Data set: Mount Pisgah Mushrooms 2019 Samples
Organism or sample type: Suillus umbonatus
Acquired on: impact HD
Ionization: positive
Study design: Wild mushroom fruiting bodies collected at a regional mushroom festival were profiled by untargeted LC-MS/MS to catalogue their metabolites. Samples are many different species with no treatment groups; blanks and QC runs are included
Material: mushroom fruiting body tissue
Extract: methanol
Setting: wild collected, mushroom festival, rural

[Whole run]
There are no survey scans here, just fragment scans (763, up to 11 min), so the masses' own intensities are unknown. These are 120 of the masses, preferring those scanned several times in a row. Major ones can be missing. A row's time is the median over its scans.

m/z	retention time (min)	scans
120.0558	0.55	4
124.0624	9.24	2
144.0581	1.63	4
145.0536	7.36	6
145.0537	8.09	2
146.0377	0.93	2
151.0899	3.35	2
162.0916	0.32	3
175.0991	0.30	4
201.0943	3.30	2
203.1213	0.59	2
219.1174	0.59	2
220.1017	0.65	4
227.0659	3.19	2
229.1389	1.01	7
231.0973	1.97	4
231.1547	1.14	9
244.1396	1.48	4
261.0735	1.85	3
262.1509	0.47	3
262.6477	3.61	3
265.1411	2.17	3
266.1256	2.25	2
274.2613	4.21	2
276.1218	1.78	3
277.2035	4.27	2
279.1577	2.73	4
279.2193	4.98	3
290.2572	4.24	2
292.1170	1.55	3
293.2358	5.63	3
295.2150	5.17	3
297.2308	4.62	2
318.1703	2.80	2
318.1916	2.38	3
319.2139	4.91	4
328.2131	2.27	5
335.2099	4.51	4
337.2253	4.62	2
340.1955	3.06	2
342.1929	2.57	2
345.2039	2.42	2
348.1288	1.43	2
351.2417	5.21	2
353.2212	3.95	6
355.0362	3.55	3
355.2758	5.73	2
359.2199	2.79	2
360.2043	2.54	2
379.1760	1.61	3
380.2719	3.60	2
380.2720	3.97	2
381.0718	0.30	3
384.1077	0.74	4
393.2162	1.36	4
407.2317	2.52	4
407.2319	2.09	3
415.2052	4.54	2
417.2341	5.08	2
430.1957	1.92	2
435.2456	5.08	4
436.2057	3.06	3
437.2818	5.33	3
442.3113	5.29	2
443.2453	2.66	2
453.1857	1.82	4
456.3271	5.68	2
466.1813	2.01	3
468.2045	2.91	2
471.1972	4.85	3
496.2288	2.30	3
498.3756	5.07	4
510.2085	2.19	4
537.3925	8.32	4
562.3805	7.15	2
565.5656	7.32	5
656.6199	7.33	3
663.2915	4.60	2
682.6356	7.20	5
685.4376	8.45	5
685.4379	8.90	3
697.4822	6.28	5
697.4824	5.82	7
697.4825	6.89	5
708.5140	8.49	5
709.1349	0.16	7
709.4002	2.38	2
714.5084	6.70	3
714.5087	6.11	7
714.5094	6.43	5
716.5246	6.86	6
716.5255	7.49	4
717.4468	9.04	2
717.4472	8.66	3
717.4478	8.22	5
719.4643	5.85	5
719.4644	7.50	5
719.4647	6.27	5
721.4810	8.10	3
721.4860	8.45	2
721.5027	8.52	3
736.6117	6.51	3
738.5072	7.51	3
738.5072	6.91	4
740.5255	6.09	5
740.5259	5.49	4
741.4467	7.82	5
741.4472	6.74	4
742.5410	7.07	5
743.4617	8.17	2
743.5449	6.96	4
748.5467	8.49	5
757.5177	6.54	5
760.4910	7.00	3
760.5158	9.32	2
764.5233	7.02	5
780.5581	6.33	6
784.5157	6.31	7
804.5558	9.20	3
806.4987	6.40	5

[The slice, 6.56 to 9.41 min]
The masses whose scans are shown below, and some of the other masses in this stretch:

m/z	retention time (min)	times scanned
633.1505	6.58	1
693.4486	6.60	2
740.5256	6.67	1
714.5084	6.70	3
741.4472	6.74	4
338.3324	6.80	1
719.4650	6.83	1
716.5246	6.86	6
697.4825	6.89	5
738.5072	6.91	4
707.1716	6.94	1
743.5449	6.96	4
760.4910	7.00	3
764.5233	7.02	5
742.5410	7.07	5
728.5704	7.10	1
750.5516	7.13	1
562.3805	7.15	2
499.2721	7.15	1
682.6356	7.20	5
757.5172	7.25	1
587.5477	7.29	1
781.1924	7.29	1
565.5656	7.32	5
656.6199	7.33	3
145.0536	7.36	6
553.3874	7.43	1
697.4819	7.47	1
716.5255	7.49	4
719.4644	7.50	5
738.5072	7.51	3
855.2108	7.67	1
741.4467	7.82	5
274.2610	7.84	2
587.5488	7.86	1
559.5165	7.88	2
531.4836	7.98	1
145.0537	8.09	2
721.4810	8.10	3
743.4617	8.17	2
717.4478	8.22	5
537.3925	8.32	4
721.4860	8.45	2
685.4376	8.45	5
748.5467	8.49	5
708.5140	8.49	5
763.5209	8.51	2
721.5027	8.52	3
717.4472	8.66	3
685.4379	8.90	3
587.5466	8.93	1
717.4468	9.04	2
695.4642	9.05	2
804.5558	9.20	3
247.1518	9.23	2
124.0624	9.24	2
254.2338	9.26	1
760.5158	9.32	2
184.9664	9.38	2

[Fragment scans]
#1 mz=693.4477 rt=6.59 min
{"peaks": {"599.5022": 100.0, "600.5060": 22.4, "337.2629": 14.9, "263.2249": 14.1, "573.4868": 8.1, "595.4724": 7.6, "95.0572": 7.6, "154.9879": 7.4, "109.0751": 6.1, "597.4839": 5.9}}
Tentative composition C39H66O8P+. Much of the strong signal is not assigned to this ion.

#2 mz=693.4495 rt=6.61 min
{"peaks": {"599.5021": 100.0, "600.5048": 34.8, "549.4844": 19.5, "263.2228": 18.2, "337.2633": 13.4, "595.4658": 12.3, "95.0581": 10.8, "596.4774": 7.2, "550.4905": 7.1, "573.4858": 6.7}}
Tentative composition C39H66O8P+. Much of the strong signal is not assigned to this ion.

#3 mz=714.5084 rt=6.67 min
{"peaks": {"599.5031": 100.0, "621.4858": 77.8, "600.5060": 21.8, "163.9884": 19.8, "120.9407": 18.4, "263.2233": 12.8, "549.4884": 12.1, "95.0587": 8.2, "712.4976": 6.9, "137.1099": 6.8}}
Likely the lipid PE 34:3 (C39H72NO8P, [M+H]+). A better scan would help confirm this. (p = 0.82).
Peaks:
  263.2233 C17H29NO+•
  549.4884 C35H65O4+
  621.4858 C34H70O7P+ loss of C5H3NO

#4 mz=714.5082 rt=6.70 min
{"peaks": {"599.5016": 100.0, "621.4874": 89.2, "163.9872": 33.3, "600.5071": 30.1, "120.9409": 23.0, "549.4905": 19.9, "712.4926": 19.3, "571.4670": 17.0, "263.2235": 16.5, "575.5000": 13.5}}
Likely the lipid PE 34:3 (C39H72NO8P, [M+H]+). A better scan would help confirm this. (p = 0.82).
Peaks:
  263.2235 C17H29NO+•
  621.4874 C34H70O7P+ loss of C5H3NO

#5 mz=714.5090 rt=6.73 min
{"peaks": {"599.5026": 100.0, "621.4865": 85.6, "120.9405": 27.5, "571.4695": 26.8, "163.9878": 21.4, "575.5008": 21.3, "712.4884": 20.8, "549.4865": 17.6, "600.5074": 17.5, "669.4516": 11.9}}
Likely the lipid PE 34:3 (C39H72NO8P, [M+H]+). A better scan would help confirm this. (p = 0.82).
Peaks:
  549.4865 C35H65O4+
  571.4695 C37H63O4+
  575.5008 C37H67O4+
  621.4865 C34H70O7P+ loss of C5H3NO
  669.4516 C37H66O8P+ loss of C2H7N

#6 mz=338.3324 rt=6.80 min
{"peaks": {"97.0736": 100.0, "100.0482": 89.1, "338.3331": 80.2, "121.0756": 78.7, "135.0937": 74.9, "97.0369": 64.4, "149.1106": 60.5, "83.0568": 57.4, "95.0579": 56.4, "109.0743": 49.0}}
By mass alone: 121.0756 C7H9N2+.

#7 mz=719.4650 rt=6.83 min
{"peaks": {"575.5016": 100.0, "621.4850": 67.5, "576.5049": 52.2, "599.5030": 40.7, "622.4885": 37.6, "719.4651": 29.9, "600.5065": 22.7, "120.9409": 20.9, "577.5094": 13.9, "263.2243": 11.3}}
Composition C39H69NaO8P+; not identified further. A better scan would help confirm this.

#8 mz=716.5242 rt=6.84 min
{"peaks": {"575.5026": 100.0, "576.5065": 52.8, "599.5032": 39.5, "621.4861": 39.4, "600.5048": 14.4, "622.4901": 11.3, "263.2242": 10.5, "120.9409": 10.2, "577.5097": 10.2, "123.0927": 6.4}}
Level 3: PE 34:2 | C39H74NO8P | [M+H]+.
Peaks:
  263.2242 C17H29NO+•
  575.5026 C37H67O4+
  621.4861 C34H70O7P+ loss of C5H5NO

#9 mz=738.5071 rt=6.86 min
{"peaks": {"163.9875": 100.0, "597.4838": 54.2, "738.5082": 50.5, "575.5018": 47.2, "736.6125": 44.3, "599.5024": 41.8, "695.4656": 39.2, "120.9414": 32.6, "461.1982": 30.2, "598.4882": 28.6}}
Elutes with scan 8, and together they fit one molecule, C39H74NO8P, as [M+H]+ there and [M+Na]+ here. Likely the lipid PE 34:2 (C39H74NO8P, [M+Na]+). Another ion of the same compound would help confirm this. (p = 0.72).
Peaks:
  597.4838 C37H66NaO4+
  599.5024 C37H68NaO4+
  695.4656 C37H69NaO8P+ loss of C2H5N
  738.5082 C39H74NNaO8P+ precursor

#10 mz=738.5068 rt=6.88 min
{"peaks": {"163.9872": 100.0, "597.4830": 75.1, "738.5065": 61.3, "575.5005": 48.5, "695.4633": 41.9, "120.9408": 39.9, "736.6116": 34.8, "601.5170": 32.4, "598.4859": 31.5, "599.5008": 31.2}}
Appears at about the same time as scan 8, and the two masses fit one molecule, C39H74NO8P, as [M+H]+ there and [M+Na]+ here. Likely the lipid PE 34:2 (C39H74NO8P, [M+Na]+). Another ion of the same compound would help confirm this. (p = 0.70).
Peaks:
  597.4830 C37H66NaO4+
  599.5008 C37H68NaO4+
  601.5170 C37H70NaO4+
  695.4633 C37H69NaO8P+ loss of C2H5N
  738.5065 C39H74NNaO8P+ precursor

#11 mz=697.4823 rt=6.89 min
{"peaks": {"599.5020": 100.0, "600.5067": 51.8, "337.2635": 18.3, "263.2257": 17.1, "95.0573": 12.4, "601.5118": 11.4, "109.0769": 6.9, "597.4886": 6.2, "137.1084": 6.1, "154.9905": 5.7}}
C39H70O8P+; most likely C39H69O8P as [M+H]+. No structure assigned.

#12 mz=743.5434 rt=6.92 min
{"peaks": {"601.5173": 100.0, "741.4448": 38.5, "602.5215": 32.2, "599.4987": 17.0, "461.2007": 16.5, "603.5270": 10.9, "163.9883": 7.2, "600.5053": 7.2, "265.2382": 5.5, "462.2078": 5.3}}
Tentative composition C41H77NO8P+. The selected precursor is its M+1 isotope peak. (p = 0.61)

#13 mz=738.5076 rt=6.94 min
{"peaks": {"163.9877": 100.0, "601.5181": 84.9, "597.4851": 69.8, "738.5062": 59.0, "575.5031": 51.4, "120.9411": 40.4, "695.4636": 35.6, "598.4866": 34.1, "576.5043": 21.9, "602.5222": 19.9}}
Comes out with scan 8, and together they fit one molecule, C39H74NO8P, as [M+H]+ there and [M+Na]+ here. Likely the lipid PE 34:2 (C39H74NO8P, [M+Na]+). Another ion of the same compound would help confirm this. (p = 0.74).
Peaks:
  597.4851 C37H66NaO4+
  601.5181 C37H70NaO4+
  695.4636 C37H69NaO8P+ loss of C2H5N
  738.5062 C39H74NNaO8P+ precursor

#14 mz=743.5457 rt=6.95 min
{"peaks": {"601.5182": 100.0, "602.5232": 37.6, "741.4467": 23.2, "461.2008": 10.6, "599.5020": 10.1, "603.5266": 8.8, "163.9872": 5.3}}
Tentative composition C41H77NO8P+. The selected precursor is its M+1 isotope peak. (p = 0.60)

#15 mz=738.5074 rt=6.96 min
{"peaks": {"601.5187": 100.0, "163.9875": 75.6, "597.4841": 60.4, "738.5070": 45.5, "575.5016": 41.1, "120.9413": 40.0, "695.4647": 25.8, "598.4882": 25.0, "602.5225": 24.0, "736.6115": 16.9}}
Elutes with scan 8, and together they fit one molecule, C39H74NO8P, as [M+H]+ there and [M+Na]+ here. Likely the lipid PE 34:2 (C39H74NO8P, [M+Na]+). Another ion of the same compound would help confirm this. (p = 0.73).
Peaks:
  597.4841 C37H66NaO4+
  601.5187 C37H70NaO4+
  695.4647 C37H69NaO8P+ loss of C2H5N
  738.5070 C39H74NNaO8P+ precursor

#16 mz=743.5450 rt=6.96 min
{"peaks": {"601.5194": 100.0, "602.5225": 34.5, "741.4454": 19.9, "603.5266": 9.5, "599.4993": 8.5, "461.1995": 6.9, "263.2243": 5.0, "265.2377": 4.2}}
Tentative composition C41H77NO8P+. The selected precursor is its M+1 isotope peak. (p = 0.53)

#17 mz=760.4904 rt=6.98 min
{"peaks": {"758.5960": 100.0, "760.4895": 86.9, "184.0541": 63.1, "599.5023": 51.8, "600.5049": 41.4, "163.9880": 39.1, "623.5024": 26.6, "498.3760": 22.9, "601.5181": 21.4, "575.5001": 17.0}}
Tentative composition C41H72NNaO8P+. Another ion of the same compound would help confirm this. (p = 0.79).
Peaks:
  575.5001 C35H68NaO4+
  623.5024 C39H68NaO4+
  760.4895 C41H72NNaO8P+ precursor

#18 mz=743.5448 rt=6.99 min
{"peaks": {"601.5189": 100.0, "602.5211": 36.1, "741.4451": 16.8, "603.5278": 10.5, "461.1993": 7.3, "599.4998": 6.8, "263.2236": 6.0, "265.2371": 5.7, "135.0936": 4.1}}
Tentative composition C41H77NO8P+. The selected precursor is its M+1 isotope peak. (p = 0.83)

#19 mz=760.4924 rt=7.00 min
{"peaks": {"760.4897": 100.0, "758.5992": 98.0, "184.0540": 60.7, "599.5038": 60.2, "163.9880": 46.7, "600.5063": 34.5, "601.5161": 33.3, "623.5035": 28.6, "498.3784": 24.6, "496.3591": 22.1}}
Tentative composition C41H72NNaO8P+. Another ion of the same compound would help confirm this. (p = 0.73)

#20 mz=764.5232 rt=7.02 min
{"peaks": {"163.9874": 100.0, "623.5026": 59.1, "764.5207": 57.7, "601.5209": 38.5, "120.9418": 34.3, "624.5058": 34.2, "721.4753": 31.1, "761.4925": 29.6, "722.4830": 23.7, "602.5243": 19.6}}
Tentative composition C41H76NNaO8P+. Another ion of the same compound would help confirm this. (p = 0.54).
Peaks:
  601.5209 C39H69O4+
  624.5058 C35H72NNaO4P+
  721.4753 C39H71NaO8P+ loss of C2H5N
  722.4830 C39H72NaO8P+•
  764.5207 C41H76NNaO8P+ precursor

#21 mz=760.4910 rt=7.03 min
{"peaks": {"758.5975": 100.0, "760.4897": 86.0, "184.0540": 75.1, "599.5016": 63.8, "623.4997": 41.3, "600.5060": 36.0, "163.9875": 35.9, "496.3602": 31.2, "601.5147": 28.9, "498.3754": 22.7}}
Tentative composition C41H72NNaO8P+. Another ion of the same compound would help confirm this.

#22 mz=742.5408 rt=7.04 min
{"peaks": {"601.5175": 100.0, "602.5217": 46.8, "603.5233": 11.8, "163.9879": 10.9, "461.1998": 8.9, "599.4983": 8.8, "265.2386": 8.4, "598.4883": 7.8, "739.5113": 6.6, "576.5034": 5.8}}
Level 3: PE 36:3 | C41H76NO8P | [M+H]+.
Peaks:
  601.5175 C39H69O4+

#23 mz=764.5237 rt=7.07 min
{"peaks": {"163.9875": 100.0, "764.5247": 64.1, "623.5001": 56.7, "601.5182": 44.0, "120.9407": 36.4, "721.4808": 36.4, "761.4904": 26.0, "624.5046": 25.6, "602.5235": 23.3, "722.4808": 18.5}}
Comes out with scan 22, and the two masses fit one molecule, C41H76NO8P, as [M+H]+ there and [M+Na]+ here. That would make the ion C41H76NNaO8P+.
Peaks:
  623.5001 C39H68NaO4+
  721.4808 C39H71NaO8P+ loss of C2H5N
  764.5247 C41H76NNaO8P+ precursor

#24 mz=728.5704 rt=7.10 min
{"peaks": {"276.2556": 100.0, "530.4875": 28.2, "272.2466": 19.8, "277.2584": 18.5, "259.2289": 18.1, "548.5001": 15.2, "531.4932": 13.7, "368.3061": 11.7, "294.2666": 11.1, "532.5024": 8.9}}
Tentative composition C41H78NO9+. A better scan would help confirm this.

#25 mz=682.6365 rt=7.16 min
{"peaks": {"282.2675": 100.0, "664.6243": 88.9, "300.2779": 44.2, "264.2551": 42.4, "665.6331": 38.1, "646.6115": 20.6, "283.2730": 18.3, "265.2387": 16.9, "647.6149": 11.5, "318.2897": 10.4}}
Tentative composition C42H84NO5+. Much of the strong signal is not assigned to this ion.

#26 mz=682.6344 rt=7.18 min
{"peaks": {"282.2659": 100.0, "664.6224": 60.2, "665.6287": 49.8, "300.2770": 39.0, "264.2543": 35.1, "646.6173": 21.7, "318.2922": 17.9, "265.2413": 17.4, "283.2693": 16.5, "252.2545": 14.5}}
Tentative composition C42H84NO5+. Much of the strong signal is not assigned to this ion.

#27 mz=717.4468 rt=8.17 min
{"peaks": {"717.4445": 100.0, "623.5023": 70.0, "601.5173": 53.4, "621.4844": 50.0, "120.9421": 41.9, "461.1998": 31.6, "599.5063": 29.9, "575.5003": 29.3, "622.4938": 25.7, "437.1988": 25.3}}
Tentative composition C39H67NaO8P+. A better scan would help confirm this. Much of the strong signal is not assigned to this ion.

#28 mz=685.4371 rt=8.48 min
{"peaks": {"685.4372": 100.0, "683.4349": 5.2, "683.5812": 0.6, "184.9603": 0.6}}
Composition C42H63NaO4P+; not identified further. Another ion of the same compound would help confirm this.

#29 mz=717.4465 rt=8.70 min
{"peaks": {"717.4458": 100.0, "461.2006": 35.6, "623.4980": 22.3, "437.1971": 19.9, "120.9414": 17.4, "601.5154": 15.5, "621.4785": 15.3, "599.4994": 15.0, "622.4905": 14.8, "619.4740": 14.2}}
Tentative composition C39H67NaO8P+. A better scan would help confirm this.

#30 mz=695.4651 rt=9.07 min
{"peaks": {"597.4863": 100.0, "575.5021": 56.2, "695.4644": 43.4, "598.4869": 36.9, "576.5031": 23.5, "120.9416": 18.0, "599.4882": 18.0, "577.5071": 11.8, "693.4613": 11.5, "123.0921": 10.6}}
Likely the lipid PA 34:2 (C37H69O8P, [M+Na]+). (p = 0.87).
Peaks:
  575.5021 C35H68NaO4+
  597.4863 C37H66NaO4+ loss of H3PO4

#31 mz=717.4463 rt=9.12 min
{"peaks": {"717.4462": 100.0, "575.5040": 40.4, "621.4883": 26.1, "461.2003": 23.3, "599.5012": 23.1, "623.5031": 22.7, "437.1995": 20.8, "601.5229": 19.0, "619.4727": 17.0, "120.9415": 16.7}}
Comes out with scan 30, and together they fit one molecule, C37H69O8P, as [M+Na]+ there and [M+2Na-H]+ here. From this scan alone: Tentatively the lipid PA 36:5 (C39H67O8P, [M+Na]+).

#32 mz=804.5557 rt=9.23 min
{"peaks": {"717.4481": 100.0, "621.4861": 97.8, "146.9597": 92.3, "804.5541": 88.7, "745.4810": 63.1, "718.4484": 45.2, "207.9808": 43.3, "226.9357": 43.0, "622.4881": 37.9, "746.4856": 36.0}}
Tentatively the lipid PC 36:4 (C44H80NO8P, [M+Na]+). (p = 0.66).
Peaks:
  717.4481 C39H67NaO8P+ loss of C5H13N
  745.4810 C41H71NaO8P+ loss of C3H9N
  746.4856 C41H72NaO8P+•
  804.5541 C44H80NNaO8P+ precursor

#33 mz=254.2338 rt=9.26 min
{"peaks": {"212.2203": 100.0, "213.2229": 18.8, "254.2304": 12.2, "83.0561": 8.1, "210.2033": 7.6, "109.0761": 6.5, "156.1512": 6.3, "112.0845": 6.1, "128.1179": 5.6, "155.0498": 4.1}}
By mass alone: 128.1179 C6H14N3+, 109.0761 C6H9N2+.

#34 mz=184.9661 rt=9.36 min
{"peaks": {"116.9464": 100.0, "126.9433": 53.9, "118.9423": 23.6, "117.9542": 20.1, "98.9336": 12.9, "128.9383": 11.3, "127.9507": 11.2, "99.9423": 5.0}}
Likely inorganic or metal-containing ion. (p = 0.80)

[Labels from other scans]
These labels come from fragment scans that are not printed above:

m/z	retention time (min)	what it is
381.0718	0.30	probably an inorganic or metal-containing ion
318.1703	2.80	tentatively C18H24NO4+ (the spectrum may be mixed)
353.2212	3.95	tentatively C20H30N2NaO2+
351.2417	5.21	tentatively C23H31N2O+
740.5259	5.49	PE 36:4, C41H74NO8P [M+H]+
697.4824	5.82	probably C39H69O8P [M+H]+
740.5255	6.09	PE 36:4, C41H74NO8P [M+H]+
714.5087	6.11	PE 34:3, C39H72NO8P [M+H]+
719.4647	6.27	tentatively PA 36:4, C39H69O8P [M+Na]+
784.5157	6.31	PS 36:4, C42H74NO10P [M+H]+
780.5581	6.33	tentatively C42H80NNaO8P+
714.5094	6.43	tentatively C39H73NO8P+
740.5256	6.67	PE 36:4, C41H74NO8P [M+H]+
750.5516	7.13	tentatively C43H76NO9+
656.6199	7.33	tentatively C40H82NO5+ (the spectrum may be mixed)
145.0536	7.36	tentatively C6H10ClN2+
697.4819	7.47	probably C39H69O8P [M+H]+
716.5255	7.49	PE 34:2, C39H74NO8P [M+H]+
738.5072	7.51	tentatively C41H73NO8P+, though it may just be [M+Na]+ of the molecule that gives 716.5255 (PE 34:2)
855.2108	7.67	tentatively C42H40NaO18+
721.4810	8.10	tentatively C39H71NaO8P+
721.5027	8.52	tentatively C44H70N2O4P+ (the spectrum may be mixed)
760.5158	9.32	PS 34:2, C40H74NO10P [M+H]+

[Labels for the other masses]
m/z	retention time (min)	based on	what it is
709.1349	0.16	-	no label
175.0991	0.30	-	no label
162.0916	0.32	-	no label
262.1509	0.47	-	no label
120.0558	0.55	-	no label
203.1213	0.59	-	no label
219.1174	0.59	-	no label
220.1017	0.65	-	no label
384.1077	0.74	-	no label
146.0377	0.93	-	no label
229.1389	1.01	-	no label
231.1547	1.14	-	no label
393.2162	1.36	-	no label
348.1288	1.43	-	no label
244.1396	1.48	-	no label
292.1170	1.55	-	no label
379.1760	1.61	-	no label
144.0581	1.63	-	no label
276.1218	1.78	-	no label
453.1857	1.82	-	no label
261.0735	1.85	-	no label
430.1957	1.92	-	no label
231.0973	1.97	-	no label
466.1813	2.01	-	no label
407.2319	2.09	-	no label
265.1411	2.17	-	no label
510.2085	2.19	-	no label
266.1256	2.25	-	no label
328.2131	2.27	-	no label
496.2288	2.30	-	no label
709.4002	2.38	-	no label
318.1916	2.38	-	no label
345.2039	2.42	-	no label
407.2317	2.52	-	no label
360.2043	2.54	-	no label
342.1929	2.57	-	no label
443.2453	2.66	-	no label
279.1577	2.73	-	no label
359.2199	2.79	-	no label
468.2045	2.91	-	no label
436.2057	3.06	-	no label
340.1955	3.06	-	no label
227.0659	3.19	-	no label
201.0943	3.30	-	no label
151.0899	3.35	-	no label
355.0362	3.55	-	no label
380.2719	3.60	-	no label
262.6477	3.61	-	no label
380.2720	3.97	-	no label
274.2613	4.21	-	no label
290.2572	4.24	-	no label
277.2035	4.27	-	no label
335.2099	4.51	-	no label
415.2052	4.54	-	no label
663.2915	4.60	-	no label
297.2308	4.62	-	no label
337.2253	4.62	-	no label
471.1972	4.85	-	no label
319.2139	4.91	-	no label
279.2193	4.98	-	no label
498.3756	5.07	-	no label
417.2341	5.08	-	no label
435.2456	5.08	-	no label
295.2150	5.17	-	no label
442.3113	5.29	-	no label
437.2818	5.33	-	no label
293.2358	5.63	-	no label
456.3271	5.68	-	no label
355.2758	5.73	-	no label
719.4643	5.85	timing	probably [M+Na]+ of the molecule that gives 697.4824 (C39H69O8P)
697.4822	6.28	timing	probably [M+H]+ of the molecule that gives 719.4647 (tentatively PA 36:4)
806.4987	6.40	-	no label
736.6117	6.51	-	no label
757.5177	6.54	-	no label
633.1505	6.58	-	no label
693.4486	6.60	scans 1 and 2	tentatively C39H66O8P+ (the spectrum may be mixed)
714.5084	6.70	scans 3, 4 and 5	likely PE 34:3, C39H72NO8P [M+H]+
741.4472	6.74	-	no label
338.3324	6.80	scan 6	no label
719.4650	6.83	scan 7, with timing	probably [M+Na]+ of the molecule that gives 697.4825 (C39H69O8P)
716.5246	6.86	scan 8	PE 34:2, C39H74NO8P [M+H]+
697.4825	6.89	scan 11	probably C39H69O8P [M+H]+
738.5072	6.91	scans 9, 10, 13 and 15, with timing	probably [M+Na]+ of the molecule that gives 716.5246 (PE 34:2)
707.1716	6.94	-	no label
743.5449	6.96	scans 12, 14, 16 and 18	perhaps an isotope peak of C41H77NO8P+
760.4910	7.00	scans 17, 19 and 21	tentatively C41H72NNaO8P+
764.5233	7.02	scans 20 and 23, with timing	probably [M+Na]+ of the molecule that gives 742.5410 (PE 36:3)
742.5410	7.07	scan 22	PE 36:3, C41H76NO8P [M+H]+
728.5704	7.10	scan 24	tentatively C41H78NO9+
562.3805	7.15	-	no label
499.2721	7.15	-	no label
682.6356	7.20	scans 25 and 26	tentatively C42H84NO5+ (the spectrum may be mixed)
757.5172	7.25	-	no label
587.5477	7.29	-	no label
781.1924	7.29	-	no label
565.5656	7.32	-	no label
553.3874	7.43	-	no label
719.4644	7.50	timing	probably [M+Na]+ of the molecule that gives 697.4819 (C39H69O8P)
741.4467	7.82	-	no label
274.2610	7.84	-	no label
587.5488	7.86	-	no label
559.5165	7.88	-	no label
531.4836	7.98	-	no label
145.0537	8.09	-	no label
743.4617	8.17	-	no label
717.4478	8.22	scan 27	tentatively C39H67NaO8P+ (the spectrum may be mixed)
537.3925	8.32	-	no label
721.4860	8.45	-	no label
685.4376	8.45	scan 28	probably C42H63NaO4P+
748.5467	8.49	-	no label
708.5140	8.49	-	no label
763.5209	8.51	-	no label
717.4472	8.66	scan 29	tentatively C39H67NaO8P+
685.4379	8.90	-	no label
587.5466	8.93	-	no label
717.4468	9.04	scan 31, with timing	tentatively PA 36:5, C39H67O8P [M+Na]+, though it may just be [M+2Na-H]+ of the molecule that gives 695.4642 (likely PA 34:2)
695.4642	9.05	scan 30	likely PA 34:2, C37H69O8P [M+Na]+
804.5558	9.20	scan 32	tentatively PC 36:4, C44H80NO8P [M+Na]+
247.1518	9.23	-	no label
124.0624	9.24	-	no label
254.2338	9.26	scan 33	no label
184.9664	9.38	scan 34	probably an inorganic or metal-containing ion

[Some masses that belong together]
- At 5.82 min, 2 masses probably come from one molecule, C39H69O8P: 697.4824 [M+H]+ and 719.4643 [M+Na]+.
- At 6.27 min, 2 masses probably come from one molecule, tentatively PA 36:4 (C39H69O8P): 719.4647 [M+Na]+ and 697.4822 [M+H]+.
- At 6.86 min, 2 masses probably come from one molecule, PE 34:2 (C39H74NO8P): 716.5246 [M+H]+ and 738.5072 [M+Na]+.
- At 6.89 min, 2 masses probably come from one molecule, C39H69O8P: 697.4825 [M+H]+ and 719.4650 [M+Na]+.
- At 7.07 min, 2 masses probably come from one molecule, PE 36:3 (C41H76NO8P): 742.5410 [M+H]+ and 764.5233 [M+Na]+.
- At 7.47 min, 2 masses probably come from one molecule, C39H69O8P: 697.4819 [M+H]+ and 719.4644 [M+Na]+.